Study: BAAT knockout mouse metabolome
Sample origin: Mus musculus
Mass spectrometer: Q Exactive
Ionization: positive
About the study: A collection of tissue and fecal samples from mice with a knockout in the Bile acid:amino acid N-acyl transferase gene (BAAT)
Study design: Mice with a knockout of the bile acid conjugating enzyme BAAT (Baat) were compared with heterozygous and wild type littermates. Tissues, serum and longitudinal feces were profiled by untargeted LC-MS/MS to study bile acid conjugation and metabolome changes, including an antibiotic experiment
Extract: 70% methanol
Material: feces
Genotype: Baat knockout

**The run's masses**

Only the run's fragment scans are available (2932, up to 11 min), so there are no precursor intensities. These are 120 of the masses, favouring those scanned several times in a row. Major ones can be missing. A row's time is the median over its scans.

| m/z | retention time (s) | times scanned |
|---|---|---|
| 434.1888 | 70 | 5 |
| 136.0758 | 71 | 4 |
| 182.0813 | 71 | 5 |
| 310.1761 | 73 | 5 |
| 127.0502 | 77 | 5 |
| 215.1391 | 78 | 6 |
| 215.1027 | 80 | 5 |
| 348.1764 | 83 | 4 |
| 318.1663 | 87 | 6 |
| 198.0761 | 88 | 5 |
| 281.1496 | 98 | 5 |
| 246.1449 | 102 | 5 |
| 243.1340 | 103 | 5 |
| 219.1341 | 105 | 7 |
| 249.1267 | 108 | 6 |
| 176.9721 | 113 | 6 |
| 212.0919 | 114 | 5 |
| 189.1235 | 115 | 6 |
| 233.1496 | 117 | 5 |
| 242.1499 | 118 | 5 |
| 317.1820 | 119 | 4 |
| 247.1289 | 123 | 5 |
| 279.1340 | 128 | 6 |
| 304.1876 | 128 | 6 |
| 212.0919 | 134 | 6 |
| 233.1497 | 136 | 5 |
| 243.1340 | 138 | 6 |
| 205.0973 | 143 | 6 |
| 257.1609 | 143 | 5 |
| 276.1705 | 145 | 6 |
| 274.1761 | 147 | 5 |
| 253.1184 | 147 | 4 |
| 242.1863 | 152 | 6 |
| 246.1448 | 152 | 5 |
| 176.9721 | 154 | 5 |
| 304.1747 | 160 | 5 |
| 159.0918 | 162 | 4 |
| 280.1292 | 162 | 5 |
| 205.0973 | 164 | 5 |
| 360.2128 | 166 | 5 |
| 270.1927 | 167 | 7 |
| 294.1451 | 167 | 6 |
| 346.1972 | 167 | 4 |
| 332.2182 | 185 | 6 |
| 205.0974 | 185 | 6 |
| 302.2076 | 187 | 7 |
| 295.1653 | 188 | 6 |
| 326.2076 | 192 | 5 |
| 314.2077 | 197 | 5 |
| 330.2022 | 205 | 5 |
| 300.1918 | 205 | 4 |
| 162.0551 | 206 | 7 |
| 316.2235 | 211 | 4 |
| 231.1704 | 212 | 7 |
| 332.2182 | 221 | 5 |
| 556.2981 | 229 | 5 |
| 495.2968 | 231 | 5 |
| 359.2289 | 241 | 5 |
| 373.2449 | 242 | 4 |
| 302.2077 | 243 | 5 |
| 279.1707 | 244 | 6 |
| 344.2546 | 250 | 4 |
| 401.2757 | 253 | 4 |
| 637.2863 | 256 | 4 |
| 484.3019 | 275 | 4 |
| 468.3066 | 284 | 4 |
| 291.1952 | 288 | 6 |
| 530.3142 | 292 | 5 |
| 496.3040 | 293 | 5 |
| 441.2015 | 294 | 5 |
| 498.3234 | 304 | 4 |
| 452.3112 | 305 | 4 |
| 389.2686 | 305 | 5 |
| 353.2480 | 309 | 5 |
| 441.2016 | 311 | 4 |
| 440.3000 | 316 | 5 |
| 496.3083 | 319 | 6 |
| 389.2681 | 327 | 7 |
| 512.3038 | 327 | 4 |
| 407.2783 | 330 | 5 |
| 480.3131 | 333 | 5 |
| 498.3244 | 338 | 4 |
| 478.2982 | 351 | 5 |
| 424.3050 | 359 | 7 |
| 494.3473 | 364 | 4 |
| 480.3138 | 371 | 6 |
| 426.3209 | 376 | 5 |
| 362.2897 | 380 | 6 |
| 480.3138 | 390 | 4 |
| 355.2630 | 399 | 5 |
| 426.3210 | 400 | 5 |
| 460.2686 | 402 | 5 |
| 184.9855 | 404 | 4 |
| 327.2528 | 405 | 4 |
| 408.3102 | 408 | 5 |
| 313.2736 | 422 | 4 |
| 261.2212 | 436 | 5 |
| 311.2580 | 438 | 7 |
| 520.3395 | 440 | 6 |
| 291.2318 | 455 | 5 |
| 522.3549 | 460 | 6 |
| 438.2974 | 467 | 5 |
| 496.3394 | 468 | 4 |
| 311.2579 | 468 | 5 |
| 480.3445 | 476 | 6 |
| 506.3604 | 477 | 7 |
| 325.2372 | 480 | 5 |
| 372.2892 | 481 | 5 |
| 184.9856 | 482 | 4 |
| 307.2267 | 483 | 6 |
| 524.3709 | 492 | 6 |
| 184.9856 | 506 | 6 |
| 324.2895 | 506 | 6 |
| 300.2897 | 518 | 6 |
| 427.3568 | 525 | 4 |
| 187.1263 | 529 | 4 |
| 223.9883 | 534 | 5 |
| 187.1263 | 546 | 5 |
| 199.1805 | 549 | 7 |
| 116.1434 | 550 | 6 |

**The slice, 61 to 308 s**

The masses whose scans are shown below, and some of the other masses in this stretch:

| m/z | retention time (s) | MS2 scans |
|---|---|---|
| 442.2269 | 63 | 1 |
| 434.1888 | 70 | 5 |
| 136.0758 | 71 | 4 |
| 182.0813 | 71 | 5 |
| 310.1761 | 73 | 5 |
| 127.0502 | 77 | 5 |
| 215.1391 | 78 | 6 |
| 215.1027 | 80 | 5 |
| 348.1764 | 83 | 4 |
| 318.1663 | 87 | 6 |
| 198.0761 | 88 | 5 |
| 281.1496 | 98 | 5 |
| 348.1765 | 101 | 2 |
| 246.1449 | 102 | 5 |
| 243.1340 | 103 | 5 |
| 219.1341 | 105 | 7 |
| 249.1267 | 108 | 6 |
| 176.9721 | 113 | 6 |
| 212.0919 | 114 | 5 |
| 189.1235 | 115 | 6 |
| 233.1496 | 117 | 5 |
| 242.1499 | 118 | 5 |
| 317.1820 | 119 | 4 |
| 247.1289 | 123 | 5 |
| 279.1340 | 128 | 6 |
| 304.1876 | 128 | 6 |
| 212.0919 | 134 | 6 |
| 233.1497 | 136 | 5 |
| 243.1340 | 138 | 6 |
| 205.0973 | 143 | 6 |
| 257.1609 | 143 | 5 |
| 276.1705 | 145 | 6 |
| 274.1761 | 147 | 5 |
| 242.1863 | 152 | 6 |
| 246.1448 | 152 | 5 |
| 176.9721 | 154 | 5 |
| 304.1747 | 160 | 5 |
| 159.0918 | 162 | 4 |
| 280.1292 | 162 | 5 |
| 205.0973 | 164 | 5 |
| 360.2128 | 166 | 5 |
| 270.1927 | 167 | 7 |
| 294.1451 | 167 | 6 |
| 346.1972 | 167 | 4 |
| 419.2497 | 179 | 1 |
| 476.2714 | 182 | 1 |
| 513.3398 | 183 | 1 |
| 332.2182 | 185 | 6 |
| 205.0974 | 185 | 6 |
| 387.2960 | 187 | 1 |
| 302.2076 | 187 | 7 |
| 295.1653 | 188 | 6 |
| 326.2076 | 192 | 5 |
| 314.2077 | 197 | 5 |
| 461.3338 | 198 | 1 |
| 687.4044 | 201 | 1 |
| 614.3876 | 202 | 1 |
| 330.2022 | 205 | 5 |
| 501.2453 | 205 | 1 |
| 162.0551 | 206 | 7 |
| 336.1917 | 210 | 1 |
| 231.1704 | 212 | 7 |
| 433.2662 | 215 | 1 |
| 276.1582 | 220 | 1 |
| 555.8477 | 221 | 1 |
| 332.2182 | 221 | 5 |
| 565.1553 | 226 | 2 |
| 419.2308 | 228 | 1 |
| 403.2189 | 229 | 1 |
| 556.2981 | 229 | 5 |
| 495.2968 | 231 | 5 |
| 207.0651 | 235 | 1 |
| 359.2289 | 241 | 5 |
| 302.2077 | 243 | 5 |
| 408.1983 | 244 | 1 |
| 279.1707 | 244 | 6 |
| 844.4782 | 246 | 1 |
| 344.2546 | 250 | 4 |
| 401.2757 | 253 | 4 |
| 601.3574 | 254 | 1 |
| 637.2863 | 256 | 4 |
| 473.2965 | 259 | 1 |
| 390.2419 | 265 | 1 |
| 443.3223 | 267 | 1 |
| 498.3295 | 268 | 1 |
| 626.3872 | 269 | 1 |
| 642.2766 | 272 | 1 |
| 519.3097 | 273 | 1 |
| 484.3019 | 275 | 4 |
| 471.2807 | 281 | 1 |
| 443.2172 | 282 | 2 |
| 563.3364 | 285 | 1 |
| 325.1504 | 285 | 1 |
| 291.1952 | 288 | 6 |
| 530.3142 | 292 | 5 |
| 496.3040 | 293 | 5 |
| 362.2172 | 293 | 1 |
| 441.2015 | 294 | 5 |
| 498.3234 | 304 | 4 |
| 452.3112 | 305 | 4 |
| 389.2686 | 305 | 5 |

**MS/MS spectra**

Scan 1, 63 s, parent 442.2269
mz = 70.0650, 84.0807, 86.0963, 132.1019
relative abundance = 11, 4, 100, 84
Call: Tentative composition C17H33N5NaO7+. Another ion of the same compound would help confirm this.
Fragment ions: 70.0650: C4H8N+ | 84.0807: C5H10N+ | 86.0963: C5H12N+ | 132.1019: C6H14NO2+

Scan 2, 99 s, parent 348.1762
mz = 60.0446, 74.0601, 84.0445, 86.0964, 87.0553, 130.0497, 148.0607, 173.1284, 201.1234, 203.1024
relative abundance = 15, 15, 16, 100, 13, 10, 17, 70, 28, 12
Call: Ion C14H26N3O7+, likely [M+H]+ of C14H25N3O7; structure open.
Fragment ions: 60.0446: C2H6NO+ | 74.0601: C3H8NO+ | 84.0445: C4H6NO+ | 86.0964: C5H12N+ | 87.0553: C3H7N2O+ | 130.0497: C5H8NO3+ | 148.0607: C5H10NO4+ | 173.1284: C8H17N2O2+ | 201.1234: C9H17N2O3+ | 203.1024: C8H15N2O4+
Candidates for C14H25N3O7 [M+H]+, with the chance of each: Leu-Ser-Glu, CC(C)CC(N)C(=O)NC(CO)C(=O)NC(CCC(=O)O)C(=O)O, p=0.17 | none of these, p=0.83

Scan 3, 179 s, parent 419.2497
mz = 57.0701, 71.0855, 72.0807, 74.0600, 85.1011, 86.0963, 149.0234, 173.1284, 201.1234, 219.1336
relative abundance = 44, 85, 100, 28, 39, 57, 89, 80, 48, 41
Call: Ion C18H35N4O7+, likely [M+H]+ of C18H34N4O7; structure open.
Fragment ions: 57.0701: C4H9+ | 71.0855: C5H11+ | 72.0807: C4H10N+ | 74.0600: C3H8NO+ | 85.1011: C6H13+ | 86.0963: C5H12N+ | 149.0234: C8H5O3+ | 173.1284: C8H17N2O2+ | 201.1234: C9H17N2O3+ | 219.1336: C9H19N2O4+

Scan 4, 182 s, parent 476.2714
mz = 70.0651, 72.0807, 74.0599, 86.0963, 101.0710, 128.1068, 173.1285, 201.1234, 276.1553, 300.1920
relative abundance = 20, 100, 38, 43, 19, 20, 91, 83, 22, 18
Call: Tentative composition C20H38N5O8+.
Fragment ions: 70.0651: C4H8N+ | 72.0807: C4H10N+ | 74.0599: C3H8NO+ | 86.0963: C5H12N+ | 101.0710: C4H9N2O+ | 128.1068: C7H14NO+ | 173.1285: C8H17N2O2+ | 201.1234: C9H17N2O3+ | 276.1553: C11H22N3O5+ | 300.1920: C14H26N3O4+

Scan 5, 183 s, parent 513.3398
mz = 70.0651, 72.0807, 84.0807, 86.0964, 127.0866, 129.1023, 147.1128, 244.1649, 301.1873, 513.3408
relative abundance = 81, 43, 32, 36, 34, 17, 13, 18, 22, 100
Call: Ion C24H45N6O6+, likely [M+H]+ of C24H44N6O6; structure open. Class: Polypeptides.
Fragment ions: 70.0651: C4H8N+ | 72.0807: C4H10N+ | 84.0807: C5H10N+ | 86.0964: C5H12N+ | 127.0866: C6H11N2O+ | 129.1023: C6H13N2O+ | 147.1128: C6H15N2O2+ | 244.1649: C11H22N3O3+ | 301.1873: C13H25N4O4+ | 513.3408: C24H45N6O6+ precursor

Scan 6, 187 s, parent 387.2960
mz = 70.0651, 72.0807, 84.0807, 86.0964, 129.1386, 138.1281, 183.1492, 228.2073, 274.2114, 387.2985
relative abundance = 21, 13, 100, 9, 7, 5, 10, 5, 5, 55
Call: Ion C19H39N4O4+, likely [M+H]+ of C19H38N4O4; structure open.
Fragment ions: 70.0651: C4H8N+ | 72.0807: C4H10N+ | 84.0807: C5H10N+ | 86.0964: C5H12N+ | 129.1386: C7H17N2+ | 138.1281: C9H16N+ | 183.1492: C10H19N2O+ | 228.2073: C12H26N3O+ | 274.2114: C13H28N3O3+ | 387.2985: C19H39N4O4+ precursor

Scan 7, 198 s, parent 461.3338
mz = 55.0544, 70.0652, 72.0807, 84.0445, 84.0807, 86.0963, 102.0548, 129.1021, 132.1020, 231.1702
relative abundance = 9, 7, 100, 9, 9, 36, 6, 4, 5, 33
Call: The ion is C22H45N4O6+. Class: Carboxylic acids and derivatives.
Fragment ions: 55.0544: C4H7+ | 70.0652: C4H8N+ | 72.0807: C4H10N+ | 84.0445: C4H6NO+ | 84.0807: C5H10N+ | 86.0963: C5H12N+ | 102.0548: C4H8NO2+ | 129.1021: C6H13N2O+ | 132.1020: C6H14NO2+ | 231.1702: C11H23N2O3+
Candidates for C11H22N2O3 [2M+H]+, with the chance of each: ValylIsoleucine, CCC(C)C(NC(=O)C(N)C(C)C)C(=O)O, p=0.19 | Valylleucine, CC(C)CC(NC(=O)C(N)C(C)C)C(=O)O, p=0.12 | none of these, p=0.69

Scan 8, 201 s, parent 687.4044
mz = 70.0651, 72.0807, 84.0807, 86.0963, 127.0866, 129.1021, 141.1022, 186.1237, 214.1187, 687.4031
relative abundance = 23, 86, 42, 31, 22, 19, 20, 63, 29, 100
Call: Ion C30H55N8O10+, likely [M+H]+ of C30H54N8O10; structure open.
Fragment ions: 70.0651: C4H8N+ | 72.0807: C4H10N+ | 84.0807: C5H10N+ | 86.0963: C5H12N+ | 127.0866: C6H11N2O+ | 129.1021: C6H13N2O+ | 141.1022: C7H13N2O+ | 186.1237: C8H16N3O2+ | 214.1187: C9H16N3O3+ | 687.4031: C30H55N8O10+ precursor

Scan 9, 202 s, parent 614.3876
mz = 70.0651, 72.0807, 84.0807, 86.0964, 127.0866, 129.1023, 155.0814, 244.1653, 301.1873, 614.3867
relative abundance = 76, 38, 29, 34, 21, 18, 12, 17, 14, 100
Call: Ion C28H52N7O8+, likely [M+H]+ of C28H51N7O8; structure open. Class: Polypeptides.
Fragment ions: 70.0651: C4H8N+ | 72.0807: C4H10N+ | 84.0807: C5H10N+ | 86.0964: C5H12N+ | 127.0866: C6H11N2O+ | 129.1023: C6H13N2O+ | 155.0814: C7H11N2O2+ | 244.1653: C11H22N3O3+ | 301.1873: C13H25N4O4+ | 614.3867: C28H52N7O8+ precursor
Candidates for C28H51N7O8 [M+H]+, with the chance of each: CC(C)CC(NC(=O)C(NC(=O)C(N)C(C)C)C(C)O)C(=O)NCC(=O)N1CCCC1C(=O)NC(CCCCN)C(=O)O (in silico), p=0.14 | none of these, p=0.86

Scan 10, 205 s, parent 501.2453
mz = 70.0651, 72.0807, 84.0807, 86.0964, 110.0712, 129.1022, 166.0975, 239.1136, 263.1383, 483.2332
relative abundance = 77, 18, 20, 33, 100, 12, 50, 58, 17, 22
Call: Ion C24H33N6O6+, likely [M+H]+ of C24H32N6O6; structure open. Class: Polypeptides.
Fragment ions: 70.0651: C4H8N+ | 72.0807: C4H10N+ | 84.0807: C5H10N+ | 86.0964: C5H12N+ | 110.0712: C5H8N3+ | 129.1022: C6H13N2O+ | 166.0975: C8H12N3O+ | 239.1136: C10H15N4O3+ | 263.1383: C14H19N2O3+ | 483.2332: C24H31N6O5+ loss of H2O
Candidates for C24H32N6O6 [M+H]+, with the chance of each: CC(O)C(NC(=O)C(N)Cc1cnc[nH]1)C(=O)N1CCCC1C(=O)NC(Cc1ccccc1)C(=O)O (in silico), p=0.21 | none of these, p=0.79

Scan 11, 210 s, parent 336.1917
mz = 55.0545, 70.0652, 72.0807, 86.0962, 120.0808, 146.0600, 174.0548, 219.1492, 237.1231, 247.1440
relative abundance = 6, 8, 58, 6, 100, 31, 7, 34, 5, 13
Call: Ion C17H26N3O4+, likely [M+H]+ of C17H25N3O4; structure open.
Fragment ions: 55.0545: C4H7+ | 70.0652: C4H8N+ | 72.0807: C4H10N+ | 86.0962: C5H12N+ | 120.0808: C8H10N+ | 146.0600: C9H8NO+ | 174.0548: C10H8NO2+ | 219.1492: C13H19N2O+ | 237.1231: C12H17N2O3+ loss of C5H9NO | 247.1440: C14H19N2O2+ loss of C3H7NO2
Candidates for C17H25N3O4 [M+H]+, with the chance of each: Phe-Val-Ala, CC(NC(=O)C(NC(=O)C(N)Cc1ccccc1)C(C)C)C(=O)O, p=0.45 | Phe-Ala-Val, CC(NC(=O)C(N)Cc1ccccc1)C(=O)NC(C(=O)O)C(C)C, p=0.08 | none of these, p=0.47

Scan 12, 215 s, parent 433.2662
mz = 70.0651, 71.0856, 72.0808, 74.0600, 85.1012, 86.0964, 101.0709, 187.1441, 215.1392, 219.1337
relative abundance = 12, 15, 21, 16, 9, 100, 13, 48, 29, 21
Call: Ion C19H37N4O7+, likely [M+H]+ of C19H36N4O7; structure open.
Fragment ions: 70.0651: C4H8N+ | 71.0856: C5H11+ | 72.0808: C4H10N+ | 74.0600: C3H8NO+ | 85.1012: C6H13+ | 86.0964: C5H12N+ | 101.0709: C4H9N2O+ | 187.1441: C9H19N2O2+ | 215.1392: C10H19N2O3+ | 219.1337: C9H19N2O4+

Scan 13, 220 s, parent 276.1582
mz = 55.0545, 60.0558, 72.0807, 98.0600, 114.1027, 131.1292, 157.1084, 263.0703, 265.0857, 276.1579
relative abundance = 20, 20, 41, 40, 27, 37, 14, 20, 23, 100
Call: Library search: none. No confident formula. Fragments with one fitting formula: 157.1084 C6H13N4O+, 131.1292 C5H15N4+, 114.1027 C5H12N3+, 98.0600 C5H8NO+, 72.0807 C4H10N+, 55.0545 C4H7+.

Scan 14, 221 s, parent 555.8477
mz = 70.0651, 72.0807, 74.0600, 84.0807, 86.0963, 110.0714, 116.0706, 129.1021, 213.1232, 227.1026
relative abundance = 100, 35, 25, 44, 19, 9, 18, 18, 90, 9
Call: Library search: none. No confident formula. Fragments with one fitting formula: 129.1021 C6H13N2O+, 116.0706 C5H10NO2+, 110.0714 C5H8N3+, 86.0963 C5H12N+, 84.0807 C5H10N+, 74.0600 C3H8NO+, 72.0807 C4H10N+, 70.0651 C4H8N+. Often a marker: 86.0963 (leucine or isoleucine immonium), 84.0807 (lysine or pipecolate immonium), 70.0651 (proline immonium); isomers are possible.

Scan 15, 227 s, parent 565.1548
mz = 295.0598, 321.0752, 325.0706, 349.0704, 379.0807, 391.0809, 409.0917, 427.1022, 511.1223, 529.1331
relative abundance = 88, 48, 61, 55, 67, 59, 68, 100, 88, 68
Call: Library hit: Isoschaftoside; C26H28O14; [M+H]+; C1(O)C(CO)OC(c2c(O)c(C3OCC(O)C(O)C3O)c(O)c3c(=O)cc(-c4ccc(O)cc4)oc23)C(O)C1O. Ambiguous: Schaftoside (O=c1cc(-c2ccc(O)cc2)oc2c(C3OCC(O)C(O)C3O)c(O)c(C3OC(CO)C(O)C(O)C3O)c(O)c12) fits too.
Fragment ions: 295.0598: C17H11O5+ | 321.0752: C19H13O5+ | 325.0706: C18H13O6+ | 427.1022: C22H19O9+ | 511.1223: C26H23O11+ loss of 3 H2O | 529.1331: C26H25O12+ loss of 2 H2O

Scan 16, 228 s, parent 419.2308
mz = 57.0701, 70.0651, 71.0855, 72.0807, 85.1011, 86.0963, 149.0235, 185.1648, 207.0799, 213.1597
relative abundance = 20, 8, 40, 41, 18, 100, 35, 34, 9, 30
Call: Ion C18H35N4O5S+, likely [M+H]+ of C18H34N4O5S; structure open.
Fragment ions: 57.0701: C4H9+ | 70.0651: C4H8N+ | 71.0855: C5H11+ | 72.0807: C4H10N+ | 85.1011: C6H13+ | 86.0963: C5H12N+ | 149.0235: C8H5O3+ | 185.1648: C10H21N2O+ | 213.1597: C11H21N2O2+
Candidates for C18H34N4O5S [M+H]+, with the chance of each: CCC(C)C(N)C(=O)NC(C(=O)NCC(=O)NC(CCSC)C(=O)O)C(C)C (in silico), p=0.11 | none of these, p=0.89

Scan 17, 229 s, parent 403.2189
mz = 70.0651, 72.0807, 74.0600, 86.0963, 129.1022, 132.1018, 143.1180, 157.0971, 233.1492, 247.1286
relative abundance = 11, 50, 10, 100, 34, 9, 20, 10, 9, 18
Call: Ion C17H31N4O7+, likely [M+H]+ of C17H30N4O7; structure open.
Fragment ions: 70.0651: C4H8N+ | 72.0807: C4H10N+ | 74.0600: C3H8NO+ | 86.0963: C5H12N+ | 129.1022: C6H13N2O+ | 132.1018: C6H14NO2+ | 143.1180: C7H15N2O+ | 157.0971: C7H13N2O2+ | 233.1492: C10H21N2O4+ | 247.1286: C10H19N2O5+

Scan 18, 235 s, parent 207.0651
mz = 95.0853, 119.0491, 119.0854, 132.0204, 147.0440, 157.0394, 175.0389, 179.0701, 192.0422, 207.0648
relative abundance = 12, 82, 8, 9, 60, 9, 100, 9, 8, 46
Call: The ion is C11H11O4+.
Fragment ions: 119.0491: C8H7O+ loss of C3H4O3 | 119.0854: C9H11+ loss of C2O4 | 147.0440: C9H7O2+ loss of C2H4O2 | 175.0389: C10H7O3+ loss of CH4O | 179.0701: C10H11O3+ loss of CO | 207.0648: C11H11O4+ precursor

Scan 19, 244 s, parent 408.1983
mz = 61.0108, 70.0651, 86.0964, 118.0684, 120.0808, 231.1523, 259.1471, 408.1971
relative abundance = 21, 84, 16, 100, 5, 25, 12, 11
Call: Ion C17H34N3O4S2+, likely [M+H]+ of C17H33N3O4S2; structure open.
Fragment ions: 61.0108: C2H5S+ | 70.0651: C4H8N+ | 86.0964: C5H12N+ | 118.0684: C5H12NS+ | 120.0808: C8H10N+ | 231.1523: C11H23N2OS+ | 259.1471: C12H23N2O2S+ | 408.1971: C17H34N3O4S2+ precursor
Candidates for C17H33N3O4S2 [M+H]+, with the chance of each: CCC(C)C(NC(=O)C(CCSC)NC)C(=O)NC(CCSC)C(=O)O (in silico), p=0.13 | CNC(CCSC)C(=O)NC(CC(C)C)C(=O)NC(CCSC)C(=O)O (in silico), p=0.03 | none of these, p=0.84

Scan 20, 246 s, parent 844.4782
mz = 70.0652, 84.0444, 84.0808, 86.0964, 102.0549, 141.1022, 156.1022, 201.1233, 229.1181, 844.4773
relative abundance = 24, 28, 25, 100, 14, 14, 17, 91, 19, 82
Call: Ion C37H66N9O13+, likely [M+H]+ of C37H65N9O13; structure open.
Fragment ions: 70.0652: C4H8N+ | 84.0444: C4H6NO+ | 84.0808: C5H10N+ | 86.0964: C5H12N+ | 102.0549: C4H8NO2+ | 141.1022: C7H13N2O+ | 156.1022: C8H14NO2+ | 201.1233: C9H17N2O3+ | 229.1181: C10H17N2O4+ | 844.4773: C37H66N9O13+ precursor

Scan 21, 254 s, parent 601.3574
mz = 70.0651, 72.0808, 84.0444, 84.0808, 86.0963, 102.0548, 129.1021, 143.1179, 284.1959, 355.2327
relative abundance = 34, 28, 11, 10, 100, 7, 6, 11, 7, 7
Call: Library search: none. No confident formula. Fragments with one fitting formula: 143.1179 C7H15N2O+, 129.1021 C6H13N2O+, 102.0548 C4H8NO2+, 86.0963 C5H12N+, 84.0808 C5H10N+, 84.0444 C4H6NO+, 72.0808 C4H10N+, 70.0651 C4H8N+. Often a marker: 86.0963 (leucine or isoleucine immonium), 70.0651 (proline immonium); isomers are possible.

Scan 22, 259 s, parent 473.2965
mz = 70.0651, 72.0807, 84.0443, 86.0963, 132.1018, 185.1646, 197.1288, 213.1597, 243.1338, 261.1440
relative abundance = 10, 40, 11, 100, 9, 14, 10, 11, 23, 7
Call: Ion C22H41N4O7+, likely [M+H]+ of C22H40N4O7; structure open.
Fragment ions: 70.0651: C4H8N+ | 72.0807: C4H10N+ | 84.0443: C4H6NO+ | 86.0963: C5H12N+ | 132.1018: C6H14NO2+ | 185.1646: C10H21N2O+ | 197.1288: C10H17N2O2+ | 213.1597: C11H21N2O2+ | 243.1338: C11H19N2O4+ | 261.1440: C11H21N2O5+

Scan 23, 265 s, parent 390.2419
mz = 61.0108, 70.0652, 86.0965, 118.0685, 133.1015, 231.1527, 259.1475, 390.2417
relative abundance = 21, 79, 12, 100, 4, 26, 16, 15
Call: Ion C18H36N3O4S+, likely [M+H]+ of C18H35N3O4S; structure open.
Fragment ions: 61.0108: C2H5S+ | 70.0652: C4H8N+ | 86.0965: C5H12N+ | 118.0685: C5H12NS+ | 133.1015: C10H13+ | 231.1527: C11H23N2OS+ | 259.1475: C12H23N2O2S+ | 390.2417: C18H36N3O4S+ precursor

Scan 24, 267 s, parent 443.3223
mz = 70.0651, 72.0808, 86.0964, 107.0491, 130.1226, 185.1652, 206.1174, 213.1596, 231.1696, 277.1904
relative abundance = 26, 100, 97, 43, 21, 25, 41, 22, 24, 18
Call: Ion C22H43N4O5+, likely [M+H]+ of C22H42N4O5; structure open.
Fragment ions: 70.0651: C4H8N+ | 72.0808: C4H10N+ | 86.0964: C5H12N+ | 107.0491: C7H7O+ | 130.1226: C7H16NO+ | 185.1652: C10H21N2O+ | 206.1174: C12H16NO2+ | 213.1596: C11H21N2O2+ | 231.1696: C11H23N2O3+

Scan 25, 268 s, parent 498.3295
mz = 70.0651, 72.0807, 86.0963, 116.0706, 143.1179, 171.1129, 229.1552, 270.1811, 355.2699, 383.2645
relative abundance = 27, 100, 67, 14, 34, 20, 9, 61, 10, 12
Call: Ion C24H44N5O6+, likely [M+H]+ of C24H43N5O6; structure open.
Fragment ions: 70.0651: C4H8N+ | 72.0807: C4H10N+ | 86.0963: C5H12N+ | 116.0706: C5H10NO2+ | 143.1179: C7H15N2O+ | 171.1129: C8H15N2O2+ | 229.1552: C11H21N2O3+ | 270.1811: C13H24N3O3+ | 355.2699: C18H35N4O3+ | 383.2645: C19H35N4O4+

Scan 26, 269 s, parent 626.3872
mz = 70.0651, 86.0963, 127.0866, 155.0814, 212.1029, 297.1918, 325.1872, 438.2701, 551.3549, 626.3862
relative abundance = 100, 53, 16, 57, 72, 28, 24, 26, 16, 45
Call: Ion C29H52N7O8+, likely [M+H]+ of C29H51N7O8; structure open. Class: Polypeptides.
Fragment ions: 70.0651: C4H8N+ | 86.0963: C5H12N+ | 127.0866: C6H11N2O+ | 155.0814: C7H11N2O2+ | 212.1029: C9H14N3O3+ | 325.1872: C15H25N4O4+ | 438.2701: C21H36N5O5+ | 551.3549: C27H47N6O6+ loss of C2H5NO2 | 626.3862: C29H52N7O8+ precursor

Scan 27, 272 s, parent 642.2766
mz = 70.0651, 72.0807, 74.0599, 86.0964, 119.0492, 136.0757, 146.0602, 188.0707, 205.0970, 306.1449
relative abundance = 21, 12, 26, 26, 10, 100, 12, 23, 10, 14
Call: Ion C31H40N5O10+, likely [M+H]+ of C31H39N5O10; structure open.
Fragment ions: 70.0651: C4H8N+ | 72.0807: C4H10N+ | 74.0599: C3H8NO+ | 86.0964: C5H12N+ | 119.0492: C8H7O+ | 136.0757: C8H10NO+ | 146.0602: C9H8NO+ | 188.0707: C11H10NO2+ | 205.0970: C11H13N2O2+ | 306.1449: C15H20N3O4+
Candidates for C31H39N5O10 [M+H]+, with the chance of each: CC(O)C(=O)NC(C(=O)NC(Cc1ccc(O)cc1)C(=O)NC(C(=O)NC(Cc1c[nH]c2ccccc12)C(=O)O)C(C)O)C(C)O (in silico), p=0.21 | none of these, p=0.79

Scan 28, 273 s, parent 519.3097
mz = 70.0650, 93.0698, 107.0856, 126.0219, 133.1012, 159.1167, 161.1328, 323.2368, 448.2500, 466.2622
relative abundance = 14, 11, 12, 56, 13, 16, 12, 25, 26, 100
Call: Ion C25H47N2O7S+, likely [M+NH4]+ of C25H43NO7S; structure open.
Fragment ions: 70.0650: C4H8N+ | 93.0698: C7H9+ | 107.0856: C8H11+ | 126.0219: C2H8NO3S+ | 133.1012: C10H13+ | 159.1167: C12H15+ | 161.1328: C12H17+ | 448.2500: C25H38NO4S+ | 466.2622: C25H40NO5S+ loss of 2 H2O + NH3
Candidates for C25H43NO7S [M+NH4]+, with the chance of each: CC(CC(=O)NCCS(=O)(=O)O)C1CCC2C3C(O)CC4CC(O)CCC4(C)C3CC(O)C12C, p=0.16 | CC(CC(=O)NCCS(=O)(=O)O)C1CCC2C3C(O)C(O)C4CC(O)CCC4(C)C3CCC12C (in silico), p=0.12 | CC12CCC(O)CC1CC(O)C1C2CC(O)C2(C)C(CCCC(=O)NCCS(=O)(=O)O)CCC12, p=0.04 | none of these, p=0.68

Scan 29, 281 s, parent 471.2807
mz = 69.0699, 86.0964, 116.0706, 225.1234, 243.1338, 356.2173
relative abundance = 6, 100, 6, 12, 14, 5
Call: Ion C22H39N4O7+, likely [M+H]+ of C22H38N4O7; structure open.
Fragment ions: 69.0699: C5H9+ | 86.0964: C5H12N+ | 116.0706: C5H10NO2+ | 225.1234: C11H17N2O3+ | 243.1338: C11H19N2O4+ | 356.2173: C17H30N3O5+

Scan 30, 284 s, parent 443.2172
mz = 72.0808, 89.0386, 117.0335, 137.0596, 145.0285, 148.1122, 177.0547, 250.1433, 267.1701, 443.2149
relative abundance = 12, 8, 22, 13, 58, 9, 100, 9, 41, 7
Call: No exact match. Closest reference: Diferuloyl putrescine, COc1cc(C=CC(=O)NCCCCNC(=O)C=Cc2ccc(O)c(OC)c2)ccc1O ([M+H]+ 441.2020), shifted by +2.0157 (+H2). 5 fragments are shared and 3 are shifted. Ion C24H31N2O6+, neutral C24H30N2O6. The link is tentative.
Fragment ions: 117.0335: C8H5O+ | 145.0285: C9H5O2+ | 177.0547: C10H9O3+ | 250.1433: C14H20NO3+ | 267.1701: C14H23N2O3+ | 443.2149: C24H31N2O6+ precursor

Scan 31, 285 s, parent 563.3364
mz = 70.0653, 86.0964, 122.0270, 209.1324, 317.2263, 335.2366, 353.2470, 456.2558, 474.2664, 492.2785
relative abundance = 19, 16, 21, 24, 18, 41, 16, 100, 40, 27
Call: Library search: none. No confident formula. Fragments with one fitting formula: 86.0964 C5H12N+, 70.0653 C4H8N+. Often a marker: 86.0964 (leucine or isoleucine immonium), 70.0653 (proline immonium); isomers are possible.

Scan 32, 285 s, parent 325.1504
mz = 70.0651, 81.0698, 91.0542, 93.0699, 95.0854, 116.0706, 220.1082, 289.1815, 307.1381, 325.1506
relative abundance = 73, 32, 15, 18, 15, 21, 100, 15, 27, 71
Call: Ion C14H21N4O5+, likely [M+H]+ of C14H20N4O5; structure open.
Fragment ions: 70.0651: C4H8N+ | 81.0698: C6H9+ | 91.0542: C7H7+ | 93.0699: C7H9+ | 95.0854: C7H11+ | 116.0706: C5H10NO2+ | 220.1082: C11H14N3O2+ | 325.1506: C14H21N4O5+ precursor
Candidates for C14H20N4O5 [M+H]+, with the chance of each: CC(=O)NC(CCCNc1nc(C)c(C(=O)O)c(C)n1)C(=O)O (in silico), p=0.10 | none of these, p=0.90

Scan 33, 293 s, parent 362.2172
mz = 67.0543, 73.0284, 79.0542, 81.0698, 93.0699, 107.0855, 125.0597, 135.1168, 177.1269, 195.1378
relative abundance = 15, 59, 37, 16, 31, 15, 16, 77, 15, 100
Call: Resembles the [M+NH4]+ spectrum of 2-[2-[(Z)-pent-2-enyl]-3-[3,4,5-trihydroxy-6-(hydroxymethyl)oxan-2-yl]oxycyclopentyl]acetic acid (CCC=CCC1C(CC(=O)O)CCC1OC1OC(CO)C(O)C(O)C1O, m/z 392.2279); the precursor differs by -CH2O. (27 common, 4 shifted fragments) So [M+NH4]+ of C17H28O7. Treat the relationship as a lead only.
Fragment ions: 67.0543: C5H7+ | 79.0542: C6H7+ | 81.0698: C6H9+ | 93.0699: C7H9+ | 107.0855: C8H11+ | 125.0597: C7H9O2+ | 135.1168: C10H15+ | 177.1269: C12H17O+ | 195.1378: C12H19O2+

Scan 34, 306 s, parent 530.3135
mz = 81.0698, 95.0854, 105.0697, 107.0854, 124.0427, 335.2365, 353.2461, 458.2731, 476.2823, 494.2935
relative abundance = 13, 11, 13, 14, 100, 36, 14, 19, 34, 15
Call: Ion C27H48NO7S+, likely [M+H]+ of C27H47NO7S; structure open. Class: Steroids and steroid derivatives.
Fragment ions: 81.0698: C6H9+ | 95.0854: C7H11+ | 105.0697: C8H9+ | 107.0854: C8H11+ | 124.0427: C3H10NO2S+ | 335.2365: C24H31O+ | 353.2461: C24H33O2+ | 458.2731: C27H40NO3S+ | 476.2823: C27H42NO4S+ loss of 3 H2O | 494.2935: C27H44NO5S+ loss of 2 H2O

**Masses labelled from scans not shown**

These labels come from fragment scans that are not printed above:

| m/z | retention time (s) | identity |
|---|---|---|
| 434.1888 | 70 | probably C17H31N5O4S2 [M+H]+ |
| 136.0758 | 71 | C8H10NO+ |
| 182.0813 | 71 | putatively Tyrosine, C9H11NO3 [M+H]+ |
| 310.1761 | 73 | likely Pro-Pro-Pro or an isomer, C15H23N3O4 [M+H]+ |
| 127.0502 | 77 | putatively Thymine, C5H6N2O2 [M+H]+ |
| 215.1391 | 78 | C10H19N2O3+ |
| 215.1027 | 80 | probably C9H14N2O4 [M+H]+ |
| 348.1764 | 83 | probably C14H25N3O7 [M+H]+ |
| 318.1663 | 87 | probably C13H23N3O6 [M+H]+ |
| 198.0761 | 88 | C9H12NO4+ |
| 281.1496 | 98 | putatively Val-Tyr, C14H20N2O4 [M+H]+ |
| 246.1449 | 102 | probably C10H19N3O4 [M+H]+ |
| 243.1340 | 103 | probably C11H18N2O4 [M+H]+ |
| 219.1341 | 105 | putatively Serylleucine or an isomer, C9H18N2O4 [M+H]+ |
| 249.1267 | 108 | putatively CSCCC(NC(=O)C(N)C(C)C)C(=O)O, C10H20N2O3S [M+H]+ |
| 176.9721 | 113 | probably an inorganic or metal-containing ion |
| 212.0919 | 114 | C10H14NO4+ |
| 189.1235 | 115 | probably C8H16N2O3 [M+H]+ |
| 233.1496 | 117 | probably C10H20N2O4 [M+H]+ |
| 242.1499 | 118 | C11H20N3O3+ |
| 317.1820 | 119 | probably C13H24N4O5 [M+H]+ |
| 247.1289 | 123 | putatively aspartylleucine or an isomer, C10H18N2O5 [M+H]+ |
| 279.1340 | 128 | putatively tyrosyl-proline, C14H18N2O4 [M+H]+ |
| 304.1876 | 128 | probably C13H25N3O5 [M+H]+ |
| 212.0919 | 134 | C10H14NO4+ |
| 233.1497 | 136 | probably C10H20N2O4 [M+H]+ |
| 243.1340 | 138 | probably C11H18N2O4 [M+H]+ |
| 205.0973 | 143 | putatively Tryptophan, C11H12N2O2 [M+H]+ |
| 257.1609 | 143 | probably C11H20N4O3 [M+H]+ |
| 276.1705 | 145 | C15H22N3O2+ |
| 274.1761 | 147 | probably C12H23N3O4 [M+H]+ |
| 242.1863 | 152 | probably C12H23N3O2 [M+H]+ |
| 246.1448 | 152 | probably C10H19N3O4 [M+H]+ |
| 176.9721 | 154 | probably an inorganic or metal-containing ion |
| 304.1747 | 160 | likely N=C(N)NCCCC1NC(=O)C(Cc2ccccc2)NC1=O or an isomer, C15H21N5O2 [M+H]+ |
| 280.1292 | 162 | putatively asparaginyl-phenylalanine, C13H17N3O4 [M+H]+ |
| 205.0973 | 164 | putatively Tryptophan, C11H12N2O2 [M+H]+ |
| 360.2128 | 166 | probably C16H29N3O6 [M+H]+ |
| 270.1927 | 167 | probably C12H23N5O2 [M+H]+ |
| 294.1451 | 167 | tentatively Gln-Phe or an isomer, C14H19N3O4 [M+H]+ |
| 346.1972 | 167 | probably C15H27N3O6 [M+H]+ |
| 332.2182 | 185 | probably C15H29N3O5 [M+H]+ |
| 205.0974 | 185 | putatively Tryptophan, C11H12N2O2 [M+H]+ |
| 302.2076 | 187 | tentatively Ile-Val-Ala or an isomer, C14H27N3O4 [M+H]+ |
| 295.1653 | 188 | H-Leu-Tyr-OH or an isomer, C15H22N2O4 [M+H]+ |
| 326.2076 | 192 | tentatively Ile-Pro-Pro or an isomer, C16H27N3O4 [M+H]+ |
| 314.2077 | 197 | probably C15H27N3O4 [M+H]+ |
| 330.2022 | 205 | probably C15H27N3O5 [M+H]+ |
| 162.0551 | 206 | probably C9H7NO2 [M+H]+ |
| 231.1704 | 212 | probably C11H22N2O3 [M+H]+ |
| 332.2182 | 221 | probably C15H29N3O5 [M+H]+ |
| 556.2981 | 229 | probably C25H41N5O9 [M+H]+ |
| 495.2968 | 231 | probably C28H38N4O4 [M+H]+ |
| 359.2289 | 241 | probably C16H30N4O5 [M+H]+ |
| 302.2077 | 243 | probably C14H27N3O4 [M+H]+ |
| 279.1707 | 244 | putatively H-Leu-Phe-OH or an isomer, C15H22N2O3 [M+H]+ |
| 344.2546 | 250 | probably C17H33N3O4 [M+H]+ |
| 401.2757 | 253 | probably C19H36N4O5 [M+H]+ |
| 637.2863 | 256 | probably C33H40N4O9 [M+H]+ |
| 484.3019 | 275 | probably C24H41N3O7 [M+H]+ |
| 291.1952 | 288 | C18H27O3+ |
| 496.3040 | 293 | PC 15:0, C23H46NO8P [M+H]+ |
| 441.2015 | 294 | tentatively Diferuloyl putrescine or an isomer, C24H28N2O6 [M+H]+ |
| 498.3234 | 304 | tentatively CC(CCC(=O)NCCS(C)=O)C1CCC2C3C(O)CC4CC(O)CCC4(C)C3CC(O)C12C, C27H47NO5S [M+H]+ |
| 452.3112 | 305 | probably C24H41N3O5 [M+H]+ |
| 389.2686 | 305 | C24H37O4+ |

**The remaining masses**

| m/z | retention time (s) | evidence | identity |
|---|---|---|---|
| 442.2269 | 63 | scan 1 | tentatively C17H33N5NaO7+ |
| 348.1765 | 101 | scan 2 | probably C14H25N3O7 [M+H]+ |
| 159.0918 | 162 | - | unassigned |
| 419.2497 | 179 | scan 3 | probably C18H34N4O7 [M+H]+ |
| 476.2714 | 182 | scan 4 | tentatively C20H38N5O8+ |
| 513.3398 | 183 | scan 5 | probably C24H44N6O6 [M+H]+ |
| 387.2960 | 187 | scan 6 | probably C19H38N4O4 [M+H]+ |
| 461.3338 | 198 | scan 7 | C22H45N4O6+ |
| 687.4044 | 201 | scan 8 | probably C30H54N8O10 [M+H]+ |
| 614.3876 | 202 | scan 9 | probably C28H51N7O8 [M+H]+ |
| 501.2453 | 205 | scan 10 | probably C24H32N6O6 [M+H]+ |
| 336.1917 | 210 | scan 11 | probably C17H25N3O4 [M+H]+ |
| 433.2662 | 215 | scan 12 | probably C19H36N4O7 [M+H]+ |
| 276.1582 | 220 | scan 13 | unassigned |
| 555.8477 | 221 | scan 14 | unassigned |
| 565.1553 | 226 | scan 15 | putatively Isoschaftoside or an isomer, C26H28O14 [M+H]+ |
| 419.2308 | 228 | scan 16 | probably C18H34N4O5S [M+H]+ |
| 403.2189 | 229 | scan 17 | probably C17H30N4O7 [M+H]+ |
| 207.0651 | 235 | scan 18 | C11H11O4+ |
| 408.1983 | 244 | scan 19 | probably C17H33N3O4S2 [M+H]+ |
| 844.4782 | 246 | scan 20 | probably C37H65N9O13 [M+H]+ |
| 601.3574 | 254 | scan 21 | unassigned |
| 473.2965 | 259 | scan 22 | probably C22H40N4O7 [M+H]+ |
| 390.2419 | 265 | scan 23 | probably C18H35N3O4S [M+H]+ |
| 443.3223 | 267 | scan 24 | probably C22H42N4O5 [M+H]+ |
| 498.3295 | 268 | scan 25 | probably C24H43N5O6 [M+H]+ |
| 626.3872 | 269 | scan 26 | probably C29H51N7O8 [M+H]+ |
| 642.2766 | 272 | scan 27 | probably C31H39N5O10 [M+H]+ |
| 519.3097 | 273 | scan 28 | probably C25H43NO7S [M+NH4]+ |
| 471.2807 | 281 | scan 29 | probably C22H38N4O7 [M+H]+ |
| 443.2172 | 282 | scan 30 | probably C24H30N2O6 [M+H]+ |
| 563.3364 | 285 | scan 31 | unassigned |
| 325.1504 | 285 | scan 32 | probably C14H20N4O5 [M+H]+ |
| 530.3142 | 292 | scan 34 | probably C27H47NO7S [M+H]+ |
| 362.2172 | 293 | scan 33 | probably C17H28O7 [M+NH4]+ |